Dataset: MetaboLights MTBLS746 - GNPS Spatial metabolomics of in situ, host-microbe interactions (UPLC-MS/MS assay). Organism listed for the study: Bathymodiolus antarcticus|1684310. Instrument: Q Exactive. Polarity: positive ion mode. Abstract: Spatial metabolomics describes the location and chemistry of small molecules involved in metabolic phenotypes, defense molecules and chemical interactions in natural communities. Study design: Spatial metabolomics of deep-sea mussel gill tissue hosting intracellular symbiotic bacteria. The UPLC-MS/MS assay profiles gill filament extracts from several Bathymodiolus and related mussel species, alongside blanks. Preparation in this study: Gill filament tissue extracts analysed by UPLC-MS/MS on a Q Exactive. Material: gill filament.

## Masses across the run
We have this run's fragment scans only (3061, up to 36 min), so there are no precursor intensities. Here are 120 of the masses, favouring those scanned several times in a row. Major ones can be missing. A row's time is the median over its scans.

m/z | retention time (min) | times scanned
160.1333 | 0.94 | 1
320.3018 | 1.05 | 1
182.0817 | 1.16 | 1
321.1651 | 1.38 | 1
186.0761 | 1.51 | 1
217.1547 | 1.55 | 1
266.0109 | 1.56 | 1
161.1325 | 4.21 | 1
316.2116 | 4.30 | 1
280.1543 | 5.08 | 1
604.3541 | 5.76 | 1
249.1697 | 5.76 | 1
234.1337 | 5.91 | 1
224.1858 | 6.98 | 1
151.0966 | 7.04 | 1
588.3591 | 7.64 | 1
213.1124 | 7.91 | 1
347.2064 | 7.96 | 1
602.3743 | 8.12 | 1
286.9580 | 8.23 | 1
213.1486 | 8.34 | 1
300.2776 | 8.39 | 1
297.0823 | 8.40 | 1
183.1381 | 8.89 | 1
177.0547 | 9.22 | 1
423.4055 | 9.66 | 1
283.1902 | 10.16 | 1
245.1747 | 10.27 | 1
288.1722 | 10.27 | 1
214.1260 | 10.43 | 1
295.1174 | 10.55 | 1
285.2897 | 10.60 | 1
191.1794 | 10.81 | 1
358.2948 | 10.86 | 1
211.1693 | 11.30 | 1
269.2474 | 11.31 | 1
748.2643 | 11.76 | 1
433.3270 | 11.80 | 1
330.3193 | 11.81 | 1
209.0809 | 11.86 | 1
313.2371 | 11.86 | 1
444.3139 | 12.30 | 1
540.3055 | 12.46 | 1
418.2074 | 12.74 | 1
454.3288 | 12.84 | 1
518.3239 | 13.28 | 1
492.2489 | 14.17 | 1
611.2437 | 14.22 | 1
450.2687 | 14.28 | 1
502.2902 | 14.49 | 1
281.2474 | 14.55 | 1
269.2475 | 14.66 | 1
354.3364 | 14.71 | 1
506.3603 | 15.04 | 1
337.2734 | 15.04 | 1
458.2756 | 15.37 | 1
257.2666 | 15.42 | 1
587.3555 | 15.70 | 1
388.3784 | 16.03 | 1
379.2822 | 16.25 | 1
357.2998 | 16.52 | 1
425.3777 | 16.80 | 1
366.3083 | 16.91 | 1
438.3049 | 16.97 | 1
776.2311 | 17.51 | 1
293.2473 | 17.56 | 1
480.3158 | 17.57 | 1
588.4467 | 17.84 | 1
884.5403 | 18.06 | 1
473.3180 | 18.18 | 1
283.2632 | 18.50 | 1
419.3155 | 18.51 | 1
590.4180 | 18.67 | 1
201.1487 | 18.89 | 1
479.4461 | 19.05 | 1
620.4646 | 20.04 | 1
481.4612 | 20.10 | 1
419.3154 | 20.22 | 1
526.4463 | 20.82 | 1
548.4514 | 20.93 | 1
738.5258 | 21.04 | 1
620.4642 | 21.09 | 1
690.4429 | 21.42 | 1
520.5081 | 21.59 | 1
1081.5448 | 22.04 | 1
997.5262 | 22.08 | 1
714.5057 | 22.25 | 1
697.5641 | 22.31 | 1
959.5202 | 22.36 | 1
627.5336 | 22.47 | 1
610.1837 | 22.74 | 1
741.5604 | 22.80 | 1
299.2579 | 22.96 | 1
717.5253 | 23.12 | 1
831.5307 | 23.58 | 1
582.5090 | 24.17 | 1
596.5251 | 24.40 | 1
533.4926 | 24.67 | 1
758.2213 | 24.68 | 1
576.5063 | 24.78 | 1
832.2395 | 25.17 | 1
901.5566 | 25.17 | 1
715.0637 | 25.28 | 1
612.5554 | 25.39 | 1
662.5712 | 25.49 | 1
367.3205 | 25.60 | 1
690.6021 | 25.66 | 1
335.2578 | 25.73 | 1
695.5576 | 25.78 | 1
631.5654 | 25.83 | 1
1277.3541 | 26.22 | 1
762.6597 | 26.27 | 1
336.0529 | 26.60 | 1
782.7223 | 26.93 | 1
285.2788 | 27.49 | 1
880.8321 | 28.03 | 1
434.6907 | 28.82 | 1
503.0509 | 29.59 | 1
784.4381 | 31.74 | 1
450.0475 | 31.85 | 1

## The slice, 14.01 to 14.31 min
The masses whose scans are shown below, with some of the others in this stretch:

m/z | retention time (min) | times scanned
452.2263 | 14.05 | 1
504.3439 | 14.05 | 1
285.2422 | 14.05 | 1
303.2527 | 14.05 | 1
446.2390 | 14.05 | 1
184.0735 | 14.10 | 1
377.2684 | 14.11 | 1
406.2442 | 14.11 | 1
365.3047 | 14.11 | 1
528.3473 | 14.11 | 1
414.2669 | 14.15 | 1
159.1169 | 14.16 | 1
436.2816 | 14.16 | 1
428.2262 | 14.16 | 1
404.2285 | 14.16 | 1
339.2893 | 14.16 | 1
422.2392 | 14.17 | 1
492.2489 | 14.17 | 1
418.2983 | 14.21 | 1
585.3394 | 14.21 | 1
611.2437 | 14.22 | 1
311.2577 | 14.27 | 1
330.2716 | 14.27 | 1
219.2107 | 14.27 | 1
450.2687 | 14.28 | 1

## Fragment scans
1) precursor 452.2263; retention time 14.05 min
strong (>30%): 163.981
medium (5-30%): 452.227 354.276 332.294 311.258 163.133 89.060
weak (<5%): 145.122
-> Tentative composition C22H39NNaO3S2+. This ion alone may not settle the call.

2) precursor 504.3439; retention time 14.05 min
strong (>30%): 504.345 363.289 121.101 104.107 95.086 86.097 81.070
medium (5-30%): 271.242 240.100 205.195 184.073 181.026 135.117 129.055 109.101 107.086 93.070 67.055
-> Composition C26H51NO6P+; not identified further. Estimated probability 0.94. Likely class: Glycerophospholipids. A better scan would help confirm this.

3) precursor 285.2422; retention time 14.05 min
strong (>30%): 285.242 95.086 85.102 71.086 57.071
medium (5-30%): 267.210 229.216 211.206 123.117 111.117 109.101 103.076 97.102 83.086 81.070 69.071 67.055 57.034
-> Composition C17H33O3+; not identified further. Estimated probability 1.00. Likely class: Glycerolipids.

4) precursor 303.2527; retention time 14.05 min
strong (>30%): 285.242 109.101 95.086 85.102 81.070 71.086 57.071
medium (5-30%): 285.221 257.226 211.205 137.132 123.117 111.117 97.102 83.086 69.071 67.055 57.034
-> C17H35O4+; most likely C17H34O4 as [M+H]+. No structure assigned. Estimated probability 0.98. Likely class: Glycerolipids.

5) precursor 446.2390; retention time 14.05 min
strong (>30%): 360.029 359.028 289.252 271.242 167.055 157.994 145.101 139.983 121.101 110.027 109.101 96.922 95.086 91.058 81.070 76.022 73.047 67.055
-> Small ions: 145.101 C11H13+, 121.101 C9H13+, 109.101 C8H13+, 95.086 C7H11+, 81.070 C6H9+.

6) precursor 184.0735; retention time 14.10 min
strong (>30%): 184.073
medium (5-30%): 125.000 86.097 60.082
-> Composition C5H15NO4P+; not identified further. Estimated probability 1.00.
Chance of each structure for C5H14NO4P [M]+: Phosphocholine, C[N+](C)(C)CCOP(=O)([O-])O: 0.48 | other: 0.52

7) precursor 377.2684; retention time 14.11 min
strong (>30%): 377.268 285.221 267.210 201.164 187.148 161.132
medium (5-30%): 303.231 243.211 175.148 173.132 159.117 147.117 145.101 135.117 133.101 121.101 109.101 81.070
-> Composition C23H37O4+; not identified further. Estimated probability 1.00.

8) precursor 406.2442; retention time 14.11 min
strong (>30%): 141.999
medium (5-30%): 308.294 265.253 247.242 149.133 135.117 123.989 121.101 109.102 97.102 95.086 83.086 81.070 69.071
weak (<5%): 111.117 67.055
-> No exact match. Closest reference: FA 18:1 amide of taurine ([M+H]+ 390.2673), shifted by +15.9772 (+S -O). Formula C20H39NO3S2, [M+H]+. Treat the relationship as a lead only.

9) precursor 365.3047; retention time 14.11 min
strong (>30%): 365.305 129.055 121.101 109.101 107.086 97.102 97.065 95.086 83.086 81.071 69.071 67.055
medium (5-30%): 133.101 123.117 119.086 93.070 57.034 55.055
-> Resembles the [M+H-H2O]+ spectrum of MG 16:1 (m/z 311.2581); the precursor differs by +C4H6. That gives C23H41O3+. Treat the relationship as a lead only.

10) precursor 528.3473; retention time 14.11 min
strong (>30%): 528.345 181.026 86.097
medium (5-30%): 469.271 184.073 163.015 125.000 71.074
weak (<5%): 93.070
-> Tentative composition C28H51NO6P+. Estimated probability 0.85. Likely class: Glycerophospholipids.

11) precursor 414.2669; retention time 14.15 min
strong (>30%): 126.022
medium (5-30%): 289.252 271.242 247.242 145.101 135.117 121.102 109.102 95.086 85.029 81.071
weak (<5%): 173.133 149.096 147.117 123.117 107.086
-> A weak lead: FA 20:3 amide of taurine, C22H39NO4S, [M+H]+. Estimated probability 0.91.

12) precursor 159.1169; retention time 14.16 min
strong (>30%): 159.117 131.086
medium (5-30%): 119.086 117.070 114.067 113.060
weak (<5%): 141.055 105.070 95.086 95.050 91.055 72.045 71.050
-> Composition C12H15+; not identified further. Estimated probability 0.97.

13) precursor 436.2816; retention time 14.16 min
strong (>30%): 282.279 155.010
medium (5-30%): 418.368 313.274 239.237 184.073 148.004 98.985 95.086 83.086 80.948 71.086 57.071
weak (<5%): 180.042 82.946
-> Likely the lipid LPE 16:0 (C21H44NO7P, [M+H-H2O]+). Estimated probability 0.71.

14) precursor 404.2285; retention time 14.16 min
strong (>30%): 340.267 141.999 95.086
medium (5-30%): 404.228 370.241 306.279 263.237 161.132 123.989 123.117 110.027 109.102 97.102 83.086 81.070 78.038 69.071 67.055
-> C20H38NO3S2+; most likely C20H37NO3S2 as [M+H]+. No structure assigned. Estimated probability 0.75. Likely class: Fatty Acyls.

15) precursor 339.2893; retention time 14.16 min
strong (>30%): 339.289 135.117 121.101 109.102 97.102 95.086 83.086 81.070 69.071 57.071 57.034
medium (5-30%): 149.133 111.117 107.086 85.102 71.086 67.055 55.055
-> C21H39O3+; most likely C21H40O4 as [M+H-H2O]+. No structure assigned. Estimated probability 0.98. Likely class: Glycerolipids.

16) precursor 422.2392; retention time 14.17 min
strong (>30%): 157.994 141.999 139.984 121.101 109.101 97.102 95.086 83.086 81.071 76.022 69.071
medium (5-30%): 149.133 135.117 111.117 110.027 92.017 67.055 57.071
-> Tentative composition C20H40NO4S2+. This ion alone may not settle the call. Estimated probability 0.87.

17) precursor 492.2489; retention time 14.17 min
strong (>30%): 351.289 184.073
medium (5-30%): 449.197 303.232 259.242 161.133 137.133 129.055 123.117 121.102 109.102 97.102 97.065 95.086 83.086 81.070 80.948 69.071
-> Small ions: 129.055 C6H9O3+, 109.102 C8H13+, 95.086 C7H11+, 81.070 C6H9+, 69.071 C5H9+.

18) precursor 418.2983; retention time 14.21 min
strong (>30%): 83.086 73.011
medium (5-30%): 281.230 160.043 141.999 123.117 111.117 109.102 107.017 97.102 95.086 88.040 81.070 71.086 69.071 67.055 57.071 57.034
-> C22H44NO4S+; most likely C22H43NO4S as [M+H]+. No structure assigned. Estimated probability 0.80.

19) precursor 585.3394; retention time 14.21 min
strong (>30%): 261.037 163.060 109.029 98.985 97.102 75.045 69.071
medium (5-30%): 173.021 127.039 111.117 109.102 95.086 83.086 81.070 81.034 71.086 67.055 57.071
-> A weak lead: LPI O-18:1, C27H53O11P, [M+H]+. Estimated probability 0.67.

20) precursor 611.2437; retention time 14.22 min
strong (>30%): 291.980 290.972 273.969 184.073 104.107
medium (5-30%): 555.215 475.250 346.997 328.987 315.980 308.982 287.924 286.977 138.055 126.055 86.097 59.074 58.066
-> Small ions: 126.055 C6H8NO2+, 104.107 C5H14NO+, 86.097 C5H12N+.

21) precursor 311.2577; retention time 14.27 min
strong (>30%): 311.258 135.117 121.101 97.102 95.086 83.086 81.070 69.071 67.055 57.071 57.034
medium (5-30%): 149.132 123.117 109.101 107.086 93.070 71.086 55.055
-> Composition C19H35O3+; not identified further. Estimated probability 1.00. Likely class: Glycerolipids.

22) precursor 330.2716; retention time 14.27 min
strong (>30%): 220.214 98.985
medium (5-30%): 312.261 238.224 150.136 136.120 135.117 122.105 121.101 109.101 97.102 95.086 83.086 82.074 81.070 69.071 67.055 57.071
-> Losses from the precursor: H2O to 312.261. Small ions: 121.101 C9H13+, 97.102 C7H13+, 95.086 C7H11+, 83.086 C6H11+, 81.070 C6H9+.

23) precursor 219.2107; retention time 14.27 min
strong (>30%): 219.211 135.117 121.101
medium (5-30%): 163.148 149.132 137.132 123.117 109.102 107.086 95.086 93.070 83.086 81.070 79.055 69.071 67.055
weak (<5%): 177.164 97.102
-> Composition C16H27+; not identified further. Estimated probability 1.00.

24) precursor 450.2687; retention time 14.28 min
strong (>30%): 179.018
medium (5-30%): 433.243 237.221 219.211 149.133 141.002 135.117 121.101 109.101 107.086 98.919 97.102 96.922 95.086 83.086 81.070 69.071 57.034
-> Losses from the precursor: NH3 to 433.243. Small ions: 135.117 C10H15+, 121.101 C9H13+, 109.101 C8H13+, 97.102 C7H13+, 81.070 C6H9+.

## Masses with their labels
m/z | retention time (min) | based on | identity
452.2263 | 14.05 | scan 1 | tentatively C22H39NNaO3S2+
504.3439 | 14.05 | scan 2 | probably C26H51NO6P+
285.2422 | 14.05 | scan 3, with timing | probably [M+H-H2O]+ of the molecule that gives 303.2527 (C17H34O4)
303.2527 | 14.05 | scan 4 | probably C17H34O4 [M+H]+
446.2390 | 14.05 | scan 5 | unknown
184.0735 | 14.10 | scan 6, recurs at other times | C5H15NO4P+ (perhaps background, or a peak's tail)
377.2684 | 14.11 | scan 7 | C23H37O4+
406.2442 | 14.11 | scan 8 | probably C20H39NO3S2 [M+H]+
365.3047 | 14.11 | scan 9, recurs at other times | C23H41O3+ (perhaps background, or a peak's tail)
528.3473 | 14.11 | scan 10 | tentatively C28H51NO6P+
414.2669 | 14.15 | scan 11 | tentatively FA 20:3 amide of taurine, C22H39NO4S [M+H]+
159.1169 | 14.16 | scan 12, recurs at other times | C12H15+ (perhaps background, or a peak's tail)
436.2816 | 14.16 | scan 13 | likely LPE 16:0, C21H44NO7P [M+H-H2O]+
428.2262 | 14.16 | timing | probably [M+Na]+ of the molecule that gives 406.2442 (C20H39NO3S2)
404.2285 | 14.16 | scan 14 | probably C20H37NO3S2 [M+H]+
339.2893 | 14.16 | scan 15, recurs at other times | probably C21H40O4 [M+H-H2O]+ (perhaps background, or a peak's tail)
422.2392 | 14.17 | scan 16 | tentatively C20H40NO4S2+
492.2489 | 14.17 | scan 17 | unknown
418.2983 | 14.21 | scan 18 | probably C22H43NO4S [M+H]+
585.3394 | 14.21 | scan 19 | tentatively LPI O-18:1, C27H53O11P [M+H]+
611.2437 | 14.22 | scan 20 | unknown
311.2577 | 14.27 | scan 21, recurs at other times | C19H35O3+ (perhaps background, or a peak's tail)
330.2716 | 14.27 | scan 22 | unknown
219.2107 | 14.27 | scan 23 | C16H27+
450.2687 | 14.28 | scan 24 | unknown

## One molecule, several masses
- At 14.05 min, 2 masses probably come from one molecule, C17H34O4: 303.2527 [M+H]+ and 285.2422 [M+H-H2O]+.
- At 14.11 min, 2 masses probably come from one molecule, C20H39NO3S2: 406.2442 [M+H]+ and 428.2262 [M+Na]+.